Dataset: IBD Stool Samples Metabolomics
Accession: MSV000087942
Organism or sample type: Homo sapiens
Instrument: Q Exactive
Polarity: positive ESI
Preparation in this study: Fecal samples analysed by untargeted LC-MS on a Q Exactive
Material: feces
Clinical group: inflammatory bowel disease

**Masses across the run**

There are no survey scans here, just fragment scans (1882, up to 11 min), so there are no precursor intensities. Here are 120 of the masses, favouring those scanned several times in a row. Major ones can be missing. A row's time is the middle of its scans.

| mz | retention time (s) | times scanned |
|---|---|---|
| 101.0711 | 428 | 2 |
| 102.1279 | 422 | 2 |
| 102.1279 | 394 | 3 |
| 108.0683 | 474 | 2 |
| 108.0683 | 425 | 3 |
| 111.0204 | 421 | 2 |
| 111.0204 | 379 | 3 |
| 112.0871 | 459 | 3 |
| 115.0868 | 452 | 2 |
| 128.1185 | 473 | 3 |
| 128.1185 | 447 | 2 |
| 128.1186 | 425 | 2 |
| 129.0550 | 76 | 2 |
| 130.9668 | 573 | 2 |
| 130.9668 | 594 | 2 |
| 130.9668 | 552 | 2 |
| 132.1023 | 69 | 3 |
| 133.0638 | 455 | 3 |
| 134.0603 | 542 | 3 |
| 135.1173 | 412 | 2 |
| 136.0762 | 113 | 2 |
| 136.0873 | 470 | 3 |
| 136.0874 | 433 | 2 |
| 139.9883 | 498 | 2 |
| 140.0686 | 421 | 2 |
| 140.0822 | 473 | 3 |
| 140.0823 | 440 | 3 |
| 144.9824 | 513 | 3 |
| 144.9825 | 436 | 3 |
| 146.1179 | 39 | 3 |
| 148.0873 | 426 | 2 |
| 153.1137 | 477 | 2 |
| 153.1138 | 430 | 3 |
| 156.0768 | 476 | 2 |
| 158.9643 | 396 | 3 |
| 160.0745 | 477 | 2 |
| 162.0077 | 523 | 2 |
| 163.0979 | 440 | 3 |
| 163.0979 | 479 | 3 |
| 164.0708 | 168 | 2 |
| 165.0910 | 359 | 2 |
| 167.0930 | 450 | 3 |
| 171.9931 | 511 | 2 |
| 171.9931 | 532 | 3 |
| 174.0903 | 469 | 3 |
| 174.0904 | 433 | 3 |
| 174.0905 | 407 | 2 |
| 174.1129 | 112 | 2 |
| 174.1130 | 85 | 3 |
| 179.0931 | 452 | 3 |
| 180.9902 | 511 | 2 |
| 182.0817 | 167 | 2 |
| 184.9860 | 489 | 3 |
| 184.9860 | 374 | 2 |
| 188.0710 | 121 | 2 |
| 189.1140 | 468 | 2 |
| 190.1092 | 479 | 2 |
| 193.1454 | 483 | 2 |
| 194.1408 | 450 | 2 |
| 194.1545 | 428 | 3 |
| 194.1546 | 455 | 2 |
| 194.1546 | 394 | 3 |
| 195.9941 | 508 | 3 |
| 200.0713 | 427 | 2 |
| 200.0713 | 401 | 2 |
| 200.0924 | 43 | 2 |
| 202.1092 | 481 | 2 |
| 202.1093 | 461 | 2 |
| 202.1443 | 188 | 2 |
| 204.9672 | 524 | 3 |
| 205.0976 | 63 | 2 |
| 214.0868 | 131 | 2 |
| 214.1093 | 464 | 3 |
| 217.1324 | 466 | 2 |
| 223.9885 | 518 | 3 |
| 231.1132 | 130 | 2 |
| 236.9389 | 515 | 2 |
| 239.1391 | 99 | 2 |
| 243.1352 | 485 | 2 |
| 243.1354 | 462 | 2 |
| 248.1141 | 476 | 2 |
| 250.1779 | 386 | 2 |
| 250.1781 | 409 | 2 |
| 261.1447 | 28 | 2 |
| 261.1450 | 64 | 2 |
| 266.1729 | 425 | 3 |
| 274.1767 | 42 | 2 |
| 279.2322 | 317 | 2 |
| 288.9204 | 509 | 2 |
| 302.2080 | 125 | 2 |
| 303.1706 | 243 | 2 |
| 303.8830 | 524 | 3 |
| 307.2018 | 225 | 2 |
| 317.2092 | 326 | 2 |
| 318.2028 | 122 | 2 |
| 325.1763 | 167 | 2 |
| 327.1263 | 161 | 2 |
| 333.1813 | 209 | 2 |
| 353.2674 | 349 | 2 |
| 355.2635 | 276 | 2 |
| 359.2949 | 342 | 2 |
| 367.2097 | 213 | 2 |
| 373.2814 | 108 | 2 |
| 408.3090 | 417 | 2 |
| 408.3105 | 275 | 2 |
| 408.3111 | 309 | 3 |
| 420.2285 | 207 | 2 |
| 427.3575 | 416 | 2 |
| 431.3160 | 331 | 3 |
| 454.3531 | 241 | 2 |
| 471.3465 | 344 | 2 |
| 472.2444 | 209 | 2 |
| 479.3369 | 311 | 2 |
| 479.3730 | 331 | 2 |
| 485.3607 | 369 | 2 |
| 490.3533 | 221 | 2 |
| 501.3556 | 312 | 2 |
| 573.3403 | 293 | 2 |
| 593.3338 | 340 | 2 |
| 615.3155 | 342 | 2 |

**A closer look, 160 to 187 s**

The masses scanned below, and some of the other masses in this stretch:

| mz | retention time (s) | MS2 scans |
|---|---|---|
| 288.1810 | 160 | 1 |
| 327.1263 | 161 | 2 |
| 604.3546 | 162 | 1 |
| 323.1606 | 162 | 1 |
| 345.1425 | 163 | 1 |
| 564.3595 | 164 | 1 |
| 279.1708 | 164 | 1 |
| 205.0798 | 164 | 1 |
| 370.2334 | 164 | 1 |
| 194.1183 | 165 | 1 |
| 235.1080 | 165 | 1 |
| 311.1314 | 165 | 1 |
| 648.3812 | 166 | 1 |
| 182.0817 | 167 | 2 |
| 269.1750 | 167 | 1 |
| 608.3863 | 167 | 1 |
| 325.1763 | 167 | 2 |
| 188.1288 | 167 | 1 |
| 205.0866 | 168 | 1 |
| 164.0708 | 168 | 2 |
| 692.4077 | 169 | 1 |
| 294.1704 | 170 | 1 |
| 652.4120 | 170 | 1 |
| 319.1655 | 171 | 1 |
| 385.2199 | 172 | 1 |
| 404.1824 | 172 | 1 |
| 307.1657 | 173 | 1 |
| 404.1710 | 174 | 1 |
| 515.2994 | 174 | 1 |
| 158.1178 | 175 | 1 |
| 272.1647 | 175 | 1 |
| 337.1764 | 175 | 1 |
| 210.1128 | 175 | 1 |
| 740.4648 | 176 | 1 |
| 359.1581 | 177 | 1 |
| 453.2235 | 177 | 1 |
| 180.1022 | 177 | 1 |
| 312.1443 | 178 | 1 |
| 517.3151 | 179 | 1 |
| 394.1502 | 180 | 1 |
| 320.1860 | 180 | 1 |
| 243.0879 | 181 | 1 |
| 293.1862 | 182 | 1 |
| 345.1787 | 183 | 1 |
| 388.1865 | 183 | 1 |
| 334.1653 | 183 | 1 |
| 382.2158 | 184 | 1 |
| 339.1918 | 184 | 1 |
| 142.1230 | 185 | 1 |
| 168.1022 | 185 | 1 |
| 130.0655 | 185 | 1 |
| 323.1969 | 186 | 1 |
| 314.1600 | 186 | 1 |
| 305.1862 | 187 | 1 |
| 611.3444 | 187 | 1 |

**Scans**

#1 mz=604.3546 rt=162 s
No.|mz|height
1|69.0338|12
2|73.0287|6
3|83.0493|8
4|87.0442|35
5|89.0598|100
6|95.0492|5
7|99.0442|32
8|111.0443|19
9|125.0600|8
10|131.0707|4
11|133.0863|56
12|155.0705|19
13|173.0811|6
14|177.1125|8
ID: Likely formula C26H50O14 ([M+NH4]+, ion C26H54NO14+). Confidence 0.96.
Peak assignments:
- 69.0338 = C4H5O+
- 73.0287 = C3H5O2+
- 83.0493 = C5H7O+
- 87.0442 = C4H7O2+
- 89.0598 = C4H9O2+
- 95.0492 = C6H7O+
- 99.0442 = C5H7O2+
- 111.0443 = C6H7O2+
- 125.0600 = C7H9O2+
- 131.0707 = C6H11O3+
- 133.0863 = C6H13O3+
- 155.0705 = C8H11O3+
- 173.0811 = C8H13O4+
- 177.1125 = C8H17O4+

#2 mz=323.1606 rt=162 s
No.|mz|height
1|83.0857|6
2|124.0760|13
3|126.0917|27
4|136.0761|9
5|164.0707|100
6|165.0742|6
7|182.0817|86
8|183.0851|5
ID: Ion formula probably C16H23N2O5+. Confidence 0.51.
Peak assignments:
- 83.0857 = C6H11+
- 124.0760 = C7H10NO+
- 126.0917 = C7H12NO+
- 136.0761 = C8H10NO+
- 164.0707 = C9H10NO2+
- 182.0817 = C9H12NO3+

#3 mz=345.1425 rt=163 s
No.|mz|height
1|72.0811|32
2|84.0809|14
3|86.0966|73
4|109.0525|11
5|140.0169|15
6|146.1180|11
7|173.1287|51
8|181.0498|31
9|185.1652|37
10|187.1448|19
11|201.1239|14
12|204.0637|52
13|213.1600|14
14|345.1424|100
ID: Ion formula probably C16H22N2NaO5+. Confidence 0.58.
Peak assignments:
- 72.0811 = C4H10N+
- 84.0809 = C5H10N+
- 86.0966 = C5H12N+
- 109.0525 = C6H7NO+•
- 146.1180 = C7H16NO2+
- 173.1287 = C8H17N2O2+
- 181.0498 = C9H9O4+
- 187.1448 = C9H19N2O2+
- 201.1239 = C9H17N2O3+
- 204.0637 = C9H11NNaO3+
- 345.1424 = C16H22N2NaO5+ (precursor)

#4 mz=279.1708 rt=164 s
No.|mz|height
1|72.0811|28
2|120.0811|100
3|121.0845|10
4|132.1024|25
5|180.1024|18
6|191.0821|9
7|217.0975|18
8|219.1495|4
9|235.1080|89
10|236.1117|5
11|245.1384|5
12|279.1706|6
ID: Ion formula C15H23N2O3+; adduct and structure open. Confidence 1.00.
Peak assignments:
- 72.0811 = C4H10N+
- 120.0811 = C8H10N+
- 132.1024 = C6H14NO2+
- 180.1024 = C10H14NO2+
- 191.0821 = C10H11N2O2+
- 217.0975 = C12H13N2O2+
- 219.1495 = C13H19N2O+
- 235.1080 = C12H15N2O3+
- 279.1706 = C15H23N2O3+ (precursor)

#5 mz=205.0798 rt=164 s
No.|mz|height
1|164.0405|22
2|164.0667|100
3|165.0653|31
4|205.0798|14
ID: Likely formula C11H12N2S ([M+H]+, ion C11H13N2S+). This scan alone may not settle the call. Confidence 0.80.
Peak assignments:
- 164.0405 = C8H8N2S+•
- 164.0667 = C10H12S+•
- 205.0798 = C11H13N2S+ (precursor)
Candidates for C11H12N2S [M+H]+, with the chance of each:
- 5% 1-methyl-2-prop-2-enylsulfanylbenzimidazole, C=CCSc1nc2ccccc2n1C
- 4% 6-methyl-2-prop-2-enylsulfanyl-1H-benzimidazole, C=CCSc1nc2ccc(C)cc2[nH]1
- 3% 6-methyl-3-prop-2-enyl-1,3-benzothiazol-2-imine, C=CCn1c(=N)sc2cc(C)ccc21
- 88% not listed

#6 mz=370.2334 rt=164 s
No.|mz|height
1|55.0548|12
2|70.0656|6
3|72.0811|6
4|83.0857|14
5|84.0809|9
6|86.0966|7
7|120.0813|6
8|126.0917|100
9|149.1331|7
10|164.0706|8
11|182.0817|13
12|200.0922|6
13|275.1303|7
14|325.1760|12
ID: Mass differences fit C2H7N to 325.1760. Small ions: 149.1331 C11H17+, 126.0917 C7H12NO+, 120.0813 C8H10N+, 86.0966 C5H12N+, 84.0809 C5H10N+, 83.0857 C6H11+, 72.0811 C4H10N+, 70.0656 C4H8N+, 55.0548 C4H7+. Candidate ion formulas, none certain: C18H32N3O5+ 0.13.

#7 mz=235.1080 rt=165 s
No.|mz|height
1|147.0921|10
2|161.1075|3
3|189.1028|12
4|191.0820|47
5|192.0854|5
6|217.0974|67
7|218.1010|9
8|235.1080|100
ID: Ion formula C12H15N2O3+; adduct and structure open. Confidence 1.00.
Peak assignments:
- 147.0921 = C9H11N2+
- 161.1075 = C10H13N2+
- 189.1028 = C11H13N2O+
- 191.0820 = C10H11N2O2+
- 217.0974 = C12H13N2O2+
- 235.1080 = C12H15N2O3+ (precursor)

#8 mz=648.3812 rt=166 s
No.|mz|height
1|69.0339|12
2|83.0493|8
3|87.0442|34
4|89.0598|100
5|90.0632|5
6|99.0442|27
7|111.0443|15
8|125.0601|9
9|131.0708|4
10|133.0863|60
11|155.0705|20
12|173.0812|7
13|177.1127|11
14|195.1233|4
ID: Likely formula C28H54O15 ([M+NH4]+, ion C28H58NO15+). Confidence 0.95.
Peak assignments:
- 69.0339 = C4H5O+
- 83.0493 = C5H7O+
- 87.0442 = C4H7O2+
- 89.0598 = C4H9O2+
- 99.0442 = C5H7O2+
- 111.0443 = C6H7O2+
- 125.0601 = C7H9O2+
- 131.0708 = C6H11O3+
- 133.0863 = C6H13O3+
- 155.0705 = C8H11O3+
- 173.0812 = C8H13O4+
- 177.1127 = C8H17O4+
- 195.1233 = C8H19O5+
Candidates for C28H54O15 [M+NH4]+, with the chance of each:
- 14% OCCOCCOCCOCCOCCOCCOC1COC2C(OCCOCCOCCOCCOCCO)COC12 (in silico)
- 86% not listed

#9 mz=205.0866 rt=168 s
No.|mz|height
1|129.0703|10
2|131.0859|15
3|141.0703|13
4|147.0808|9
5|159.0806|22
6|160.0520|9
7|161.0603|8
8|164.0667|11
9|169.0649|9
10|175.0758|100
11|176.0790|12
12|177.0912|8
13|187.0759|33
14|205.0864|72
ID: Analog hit: 1-[3-hydroxy-2-(2-hydroxypropan-2-yl)-2,3-dihydro-1-benzofuran-5-yl]ethanone | CC(=O)c1ccc2c(c1)C(O)C(C(C)(C)O)O2 | [M+H-H2O]+ | delta -14.0157 | -CH2. 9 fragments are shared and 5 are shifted. That gives C12H13O3+. Treat the relationship as a lead only.
Peak assignments:
- 129.0703 = C10H9+
- 131.0859 = C10H11+
- 141.0703 = C11H9+
- 159.0806 = C11H11O+
- 161.0603 = C10H9O2+
- 169.0649 = C12H9O+
- 175.0758 = C11H11O2+
- 187.0759 = C12H11O2+
- 205.0864 = C12H13O3+ (precursor)

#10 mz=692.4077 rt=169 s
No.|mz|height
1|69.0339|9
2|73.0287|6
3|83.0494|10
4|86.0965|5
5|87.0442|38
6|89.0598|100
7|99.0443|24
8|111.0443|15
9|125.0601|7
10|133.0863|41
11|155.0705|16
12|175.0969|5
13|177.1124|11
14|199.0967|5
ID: Likely formula C30H58O16 ([M+NH4]+, ion C30H62NO16+). Confidence 0.94.
Peak assignments:
- 69.0339 = C4H5O+
- 73.0287 = C3H5O2+
- 83.0494 = C5H7O+
- 87.0442 = C4H7O2+
- 89.0598 = C4H9O2+
- 99.0443 = C5H7O2+
- 111.0443 = C6H7O2+
- 125.0601 = C7H9O2+
- 133.0863 = C6H13O3+
- 155.0705 = C8H11O3+
- 175.0969 = C8H15O4+
- 177.1124 = C8H17O4+
- 199.0967 = C10H15O4+

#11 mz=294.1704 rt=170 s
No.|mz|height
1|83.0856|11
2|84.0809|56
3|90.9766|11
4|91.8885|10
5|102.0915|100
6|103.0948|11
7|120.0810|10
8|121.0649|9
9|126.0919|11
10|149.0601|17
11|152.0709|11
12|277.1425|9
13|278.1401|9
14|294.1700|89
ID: Ion formula C16H24NO4+; adduct and structure open. Confidence 0.99.
Peak assignments:
- 83.0856 = C6H11+
- 84.0809 = C5H10N+
- 102.0915 = C5H12NO+
- 120.0810 = C8H10N+
- 121.0649 = C8H9O+
- 126.0919 = C7H12NO+
- 149.0601 = C9H9O2+
- 152.0709 = C8H10NO2+
- 278.1401 = C15H20NO4+
- 294.1700 = C16H24NO4+ (precursor)

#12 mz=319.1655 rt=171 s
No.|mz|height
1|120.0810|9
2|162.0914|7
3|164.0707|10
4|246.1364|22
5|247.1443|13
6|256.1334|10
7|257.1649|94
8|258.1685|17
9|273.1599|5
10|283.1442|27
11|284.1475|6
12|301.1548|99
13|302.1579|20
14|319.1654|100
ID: Likely formula C17H22N2O4 ([M+H]+, ion C17H23N2O4+). Confidence 0.89.
Peak assignments:
- 120.0810 = C8H10N+
- 162.0914 = C10H12NO+
- 164.0707 = C9H10NO2+
- 246.1364 = C14H18N2O2+•
- 247.1443 = C14H19N2O2+
- 256.1334 = C16H18NO2+
- 257.1649 = C16H21N2O+
- 273.1599 = C16H21N2O2+
- 283.1442 = C17H19N2O2+
- 301.1548 = C17H21N2O3+
- 319.1654 = C17H23N2O4+ (precursor)

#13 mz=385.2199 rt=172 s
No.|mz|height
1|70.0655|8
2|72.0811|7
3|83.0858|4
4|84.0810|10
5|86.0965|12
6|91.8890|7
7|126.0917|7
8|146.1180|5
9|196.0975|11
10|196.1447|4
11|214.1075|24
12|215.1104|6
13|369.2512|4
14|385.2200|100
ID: Small ions: 146.1180 C7H16NO2+, 126.0917 C7H12NO+, 86.0965 C5H12N+, 84.0810 C5H10N+, 83.0858 C6H11+, 72.0811 C4H10N+, 70.0655 C4H8N+.

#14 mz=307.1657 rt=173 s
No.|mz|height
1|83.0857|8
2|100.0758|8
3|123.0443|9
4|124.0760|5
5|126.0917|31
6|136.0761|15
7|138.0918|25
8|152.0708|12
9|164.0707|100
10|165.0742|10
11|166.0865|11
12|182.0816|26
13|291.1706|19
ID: Ion formula C16H23N2O4+; adduct and structure open. Confidence 0.99.
Peak assignments:
- 83.0857 = C6H11+
- 100.0758 = C5H10NO+
- 123.0443 = C7H7O2+
- 124.0760 = C7H10NO+
- 126.0917 = C7H12NO+
- 136.0761 = C8H10NO+
- 138.0918 = C8H12NO+
- 152.0708 = C8H10NO2+
- 164.0707 = C9H10NO2+
- 166.0865 = C9H12NO2+
- 182.0816 = C9H12NO3+

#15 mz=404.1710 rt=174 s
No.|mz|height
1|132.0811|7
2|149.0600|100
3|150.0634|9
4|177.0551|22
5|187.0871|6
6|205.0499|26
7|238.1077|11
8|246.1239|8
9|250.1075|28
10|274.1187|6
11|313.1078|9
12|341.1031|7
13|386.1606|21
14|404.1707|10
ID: Ion formula C21H26NO7+; adduct and structure open. Confidence 0.99.
Peak assignments:
- 132.0811 = C9H10N+
- 149.0600 = C9H9O2+
- 177.0551 = C10H9O3+
- 205.0499 = C11H9O4+
- 238.1077 = C12H16NO4+
- 250.1075 = C13H16NO4+
- 313.1078 = C18H17O5+
- 341.1031 = C19H17O6+
- 386.1606 = C21H24NO6+
- 404.1707 = C21H26NO7+ (precursor)

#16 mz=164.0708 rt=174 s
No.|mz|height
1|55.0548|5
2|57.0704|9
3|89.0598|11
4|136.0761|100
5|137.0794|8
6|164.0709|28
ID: Ion formula C9H10NO2+; adduct and structure open. Confidence 0.95.
Peak assignments:
- 55.0548 = C4H7+
- 136.0761 = C8H10NO+
- 164.0709 = C9H10NO2+ (precursor)

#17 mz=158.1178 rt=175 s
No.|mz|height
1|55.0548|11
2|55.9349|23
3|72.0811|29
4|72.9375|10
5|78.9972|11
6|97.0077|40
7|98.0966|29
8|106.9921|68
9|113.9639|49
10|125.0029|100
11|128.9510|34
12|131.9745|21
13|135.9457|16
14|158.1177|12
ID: Likely formula C8H15NO2 ([M+H]+, ion C8H16NO2+). Much of the strong signal is not assigned to this ion.

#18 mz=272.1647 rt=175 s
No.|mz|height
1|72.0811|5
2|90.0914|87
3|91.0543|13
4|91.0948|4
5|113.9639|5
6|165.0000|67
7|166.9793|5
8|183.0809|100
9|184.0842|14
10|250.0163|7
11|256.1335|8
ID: Likely formula C17H21NO2 ([M+H]+, ion C17H22NO2+). Confidence 0.91.
Peak assignments:
- 72.0811 = C4H10N+
- 90.0914 = C4H12NO+
- 91.0543 = C7H7+
- 183.0809 = C13H11O+
- 256.1335 = C16H18NO2+
Candidates for C17H21NO2 [M+H]+, with the chance of each:
- 17% CN(C)CCOC(c1ccccc1)c1ccccc1O (in silico)
- 83% not listed

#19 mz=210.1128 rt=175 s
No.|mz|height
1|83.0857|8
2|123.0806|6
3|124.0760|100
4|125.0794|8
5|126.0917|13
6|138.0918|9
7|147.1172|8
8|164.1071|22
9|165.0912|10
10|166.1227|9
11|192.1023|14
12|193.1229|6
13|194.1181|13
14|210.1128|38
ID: Ion formula C11H16NO3+; adduct and structure open. Confidence 0.99.
Peak assignments:
- 83.0857 = C6H11+
- 123.0806 = C8H11O+
- 124.0760 = C7H10NO+
- 126.0917 = C7H12NO+
- 138.0918 = C8H12NO+
- 164.1071 = C10H14NO+
- 165.0912 = C10H13O2+
- 166.1227 = C10H16NO+
- 192.1023 = C11H14NO2+
- 210.1128 = C11H16NO3+ (precursor)

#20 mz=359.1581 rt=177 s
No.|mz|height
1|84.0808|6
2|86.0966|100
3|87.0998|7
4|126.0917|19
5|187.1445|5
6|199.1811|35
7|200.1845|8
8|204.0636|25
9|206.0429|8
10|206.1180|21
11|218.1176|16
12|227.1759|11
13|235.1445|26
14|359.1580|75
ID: Likely formula C17H24N2O5 ([M+Na]+, ion C17H24N2NaO5+). This scan alone may not settle the call. Confidence 0.73.
Peak assignments:
- 84.0808 = C5H10N+
- 86.0966 = C5H12N+
- 126.0917 = C7H12NO+
- 187.1445 = C9H19N2O2+
- 204.0636 = C9H11NNaO3+
- 206.0429 = C8H9NNaO4+
- 206.1180 = C12H16NO2+
- 218.1176 = C13H16NO2+
- 235.1445 = C13H19N2O2+
- 359.1580 = C17H24N2NaO5+ (precursor)

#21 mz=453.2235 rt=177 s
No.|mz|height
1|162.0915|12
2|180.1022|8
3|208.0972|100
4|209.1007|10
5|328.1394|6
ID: Candidate ion formulas, none certain: C22H33N2O8+ 0.53. If C22H33N2O8+: peaks explained: 328.1394 C15H22NO7+, 208.0972 C11H14NO3+, 180.1022 C10H14NO2+, 162.0915 C10H12NO+.

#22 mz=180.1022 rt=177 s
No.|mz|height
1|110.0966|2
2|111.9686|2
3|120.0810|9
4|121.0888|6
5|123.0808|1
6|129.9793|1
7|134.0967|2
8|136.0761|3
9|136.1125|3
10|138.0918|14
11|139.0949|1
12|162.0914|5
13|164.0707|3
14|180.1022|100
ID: Ion formula C10H14NO2+; adduct and structure open. Confidence 0.99.
Peak assignments:
- 110.0966 = C7H12N+
- 120.0810 = C8H10N+
- 121.0888 = C8H11N+•
- 123.0808 = C8H11O+
- 134.0967 = C9H12N+
- 136.0761 = C8H10NO+
- 136.1125 = C9H14N+
- 138.0918 = C8H12NO+
- 162.0914 = C10H12NO+
- 164.0707 = C9H10NO2+
- 180.1022 = C10H14NO2+ (precursor)

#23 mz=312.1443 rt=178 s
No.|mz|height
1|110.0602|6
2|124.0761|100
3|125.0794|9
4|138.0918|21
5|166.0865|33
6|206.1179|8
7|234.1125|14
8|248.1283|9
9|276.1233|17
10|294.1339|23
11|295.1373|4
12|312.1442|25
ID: Ion formula C15H22NO6+; adduct and structure open. Confidence 0.99.
Peak assignments:
- 110.0602 = C6H8NO+
- 124.0761 = C7H10NO+
- 138.0918 = C8H12NO+
- 166.0865 = C9H12NO2+
- 206.1179 = C12H16NO2+
- 234.1125 = C13H16NO3+
- 248.1283 = C14H18NO3+
- 276.1233 = C15H18NO4+
- 294.1339 = C15H20NO5+
- 312.1442 = C15H22NO6+ (precursor)

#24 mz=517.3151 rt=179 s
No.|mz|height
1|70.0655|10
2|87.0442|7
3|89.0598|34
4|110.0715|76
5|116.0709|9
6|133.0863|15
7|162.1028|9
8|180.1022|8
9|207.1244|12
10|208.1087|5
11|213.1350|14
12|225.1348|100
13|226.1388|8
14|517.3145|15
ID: Small ions: 162.1028 C9H12N3+, 133.0863 C6H13O3+, 116.0709 C5H10NO2+, 110.0715 C5H8N3+, 89.0598 C4H9O2+, 87.0442 C4H7O2+, 70.0655 C4H8N+.

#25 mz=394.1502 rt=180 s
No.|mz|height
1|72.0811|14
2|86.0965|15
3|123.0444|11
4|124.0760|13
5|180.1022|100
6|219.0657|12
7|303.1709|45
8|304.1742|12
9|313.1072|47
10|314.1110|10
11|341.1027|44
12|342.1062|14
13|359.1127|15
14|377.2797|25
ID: Ion formula C19H24NO8+; adduct and structure open. Confidence 0.93.
Peak assignments:
- 123.0444 = C7H7O2+
- 180.1022 = C10H14NO2+
- 219.0657 = C12H11O4+
- 313.1072 = C18H17O5+
- 341.1027 = C19H17O6+
- 359.1127 = C19H19O7+

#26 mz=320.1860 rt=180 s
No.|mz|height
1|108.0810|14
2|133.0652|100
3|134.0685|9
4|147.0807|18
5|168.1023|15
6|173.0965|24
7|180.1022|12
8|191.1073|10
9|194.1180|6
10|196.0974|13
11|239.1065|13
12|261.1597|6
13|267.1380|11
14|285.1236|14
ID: Likely Enterodiol, OCC(Cc1cccc(O)c1)C(CO)Cc1cccc(O)c1 or a close isomer (C18H22O4, [M+NH4]+). Confidence 0.77.
Peak assignments:
- 133.0652 = C9H9O+
- 147.0807 = C10H11O+
- 168.1023 = C9H14NO2+
- 173.0965 = C12H13O+
- 180.1022 = C10H14NO2+
- 191.1073 = C12H15O2+
- 194.1180 = C11H16NO2+
- 196.0974 = C10H14NO3+
- 239.1065 = C16H15O2+
- 267.1380 = C18H19O2+
Candidates for C18H22O4 [M+NH4]+, with the chance of each:
- 44% Enterodiol, OCC(Cc1cccc(O)c1)C(CO)Cc1cccc(O)c1
- 4% 1,6-bis(4-hydroxyphenyl)hexane-1,6-diol, Oc1ccc(C(O)CCCCC(O)c2ccc(O)cc2)cc1
- 52% not listed

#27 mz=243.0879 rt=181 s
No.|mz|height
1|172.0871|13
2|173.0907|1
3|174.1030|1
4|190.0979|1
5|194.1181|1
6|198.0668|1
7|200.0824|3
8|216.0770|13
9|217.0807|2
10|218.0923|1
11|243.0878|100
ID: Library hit: lumichrome; C12H10N4O2; [M+H]+; Cc1cc2nc3[nH]c(=O)[nH]c(=O)c3nc2cc1C.
Peak assignments:
- 172.0871 = C10H10N3+
- 198.0668 = C11H8N3O+
- 200.0824 = C11H10N3O+
- 216.0770 = C11H10N3O2+
- 243.0878 = C12H11N4O2+ (precursor)

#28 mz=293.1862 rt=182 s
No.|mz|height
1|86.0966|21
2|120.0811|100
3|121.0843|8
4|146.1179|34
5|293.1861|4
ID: Likely formula C16H24N2O3 ([M+H]+, ion C16H25N2O3+). Confidence 0.99.
Peak assignments:
- 86.0966 = C5H12N+
- 120.0811 = C8H10N+
- 146.1179 = C7H16NO2+
- 293.1861 = C16H25N2O3+ (precursor)
Candidates for C16H24N2O3 [M+H]+, with the chance of each:
- 46% COC(=O)C(CC(C)C)NC(=O)C(N)Cc1ccccc1
- 7% COC(=O)C(Cc1ccccc1)NC(=O)C(N)CC(C)C
- 3% CCC(C)C(NC(=O)C(N)Cc1ccccc1)C(=O)OC (in silico)
- 44% not listed

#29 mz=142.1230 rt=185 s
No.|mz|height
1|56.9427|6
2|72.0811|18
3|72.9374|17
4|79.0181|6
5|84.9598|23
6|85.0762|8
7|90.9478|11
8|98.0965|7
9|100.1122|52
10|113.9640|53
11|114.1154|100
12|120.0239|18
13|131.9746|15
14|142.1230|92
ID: Ion formula C8H16NO+; adduct and structure open. Possibly formed in the source. Much of the strong signal is not assigned to this ion.

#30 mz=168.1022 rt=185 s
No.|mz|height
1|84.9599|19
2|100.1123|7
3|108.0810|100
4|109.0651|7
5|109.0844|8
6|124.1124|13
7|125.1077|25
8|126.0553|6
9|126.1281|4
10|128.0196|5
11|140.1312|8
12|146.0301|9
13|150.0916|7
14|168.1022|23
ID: Likely formula C9H13NO2 ([M+H]+, ion C9H14NO2+). This scan alone may not settle the call. Confidence 0.84.
Peak assignments:
- 108.0810 = C7H10N+
- 109.0651 = C7H9O+
- 124.1124 = C8H14N+
- 126.0553 = C6H8NO2+
- 150.0916 = C9H12NO+
- 168.1022 = C9H14NO2+ (precursor)

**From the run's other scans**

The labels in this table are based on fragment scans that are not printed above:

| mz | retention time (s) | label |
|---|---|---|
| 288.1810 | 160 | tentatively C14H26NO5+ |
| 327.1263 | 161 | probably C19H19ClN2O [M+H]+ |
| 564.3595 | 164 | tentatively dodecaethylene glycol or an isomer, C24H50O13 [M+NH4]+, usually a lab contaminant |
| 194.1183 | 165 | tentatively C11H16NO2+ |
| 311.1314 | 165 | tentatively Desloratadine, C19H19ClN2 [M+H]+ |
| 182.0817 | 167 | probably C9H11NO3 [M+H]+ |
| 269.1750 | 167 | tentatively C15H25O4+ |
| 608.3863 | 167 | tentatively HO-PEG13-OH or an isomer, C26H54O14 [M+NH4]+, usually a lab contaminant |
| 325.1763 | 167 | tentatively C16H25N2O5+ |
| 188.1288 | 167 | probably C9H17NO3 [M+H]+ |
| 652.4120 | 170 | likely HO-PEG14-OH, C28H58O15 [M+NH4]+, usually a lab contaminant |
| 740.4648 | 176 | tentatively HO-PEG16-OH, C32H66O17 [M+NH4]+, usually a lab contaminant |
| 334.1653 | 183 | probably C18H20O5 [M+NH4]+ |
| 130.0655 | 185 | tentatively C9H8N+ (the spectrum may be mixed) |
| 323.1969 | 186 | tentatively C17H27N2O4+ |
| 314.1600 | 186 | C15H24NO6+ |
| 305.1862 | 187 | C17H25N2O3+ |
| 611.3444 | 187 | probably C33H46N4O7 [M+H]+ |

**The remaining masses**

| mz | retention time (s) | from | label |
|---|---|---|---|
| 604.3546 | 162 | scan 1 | probably C26H50O14 [M+NH4]+, in a PEG-type series, so probably a contaminant |
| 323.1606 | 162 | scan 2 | tentatively C16H23N2O5+ |
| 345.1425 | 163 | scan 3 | tentatively C16H22N2NaO5+ |
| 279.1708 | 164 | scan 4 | C15H23N2O3+ |
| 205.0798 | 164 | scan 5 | probably C11H12N2S [M+H]+ |
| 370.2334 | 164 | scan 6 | unlabelled |
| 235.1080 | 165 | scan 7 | C12H15N2O3+ |
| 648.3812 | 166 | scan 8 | probably C28H54O15 [M+NH4]+, in a PEG-type series, so probably a contaminant |
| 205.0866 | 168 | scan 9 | C12H13O3+ |
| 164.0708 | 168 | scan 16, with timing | probably [M+H-H2O]+ of the molecule that gives 182.0817 (C9H11NO3) |
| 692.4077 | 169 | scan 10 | probably C30H58O16 [M+NH4]+, in a PEG-type series, so probably a contaminant |
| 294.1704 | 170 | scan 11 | C16H24NO4+ |
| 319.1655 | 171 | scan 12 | probably C17H22N2O4 [M+H]+ |
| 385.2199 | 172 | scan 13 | unlabelled |
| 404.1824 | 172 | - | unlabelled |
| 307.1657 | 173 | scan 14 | C16H23N2O4+ |
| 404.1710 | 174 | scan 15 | C21H26NO7+ |
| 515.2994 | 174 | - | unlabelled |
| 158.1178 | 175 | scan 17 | probably C8H15NO2 [M+H]+ (the spectrum may be mixed) |
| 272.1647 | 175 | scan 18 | probably C17H21NO2 [M+H]+ |
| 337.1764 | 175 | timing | probably [M+H]+ of the molecule that gives 359.1581 (C17H24N2O5) |
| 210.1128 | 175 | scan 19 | C11H16NO3+ |
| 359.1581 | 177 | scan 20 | probably C17H24N2O5 [M+Na]+ |
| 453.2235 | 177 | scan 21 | unlabelled |
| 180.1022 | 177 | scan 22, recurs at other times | C10H14NO2+ (perhaps background, or a peak's tail) |
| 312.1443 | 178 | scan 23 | C15H22NO6+ |
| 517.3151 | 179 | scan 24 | unlabelled |
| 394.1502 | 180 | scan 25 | C19H24NO8+ |
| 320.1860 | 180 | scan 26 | likely Enterodiol or an isomer, C18H22O4 [M+NH4]+ |
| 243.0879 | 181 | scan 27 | putatively lumichrome, C12H10N4O2 [M+H]+ |
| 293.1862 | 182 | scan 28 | probably C16H24N2O3 [M+H]+ |
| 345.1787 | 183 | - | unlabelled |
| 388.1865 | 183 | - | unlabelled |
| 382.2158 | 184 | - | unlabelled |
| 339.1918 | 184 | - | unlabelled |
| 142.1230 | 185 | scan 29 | probably C8H16NO+ (the spectrum may be mixed) |
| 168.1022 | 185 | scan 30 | probably C9H13NO2 [M+H]+ |

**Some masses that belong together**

- At 167 s, 2 masses probably come from one molecule, C9H11NO3: 182.0817 [M+H]+ and 164.0708 [M+H-H2O]+.
- At 177 s, 2 masses probably come from one molecule, C17H24N2O5: 359.1581 [M+Na]+ and 337.1764 [M+H]+.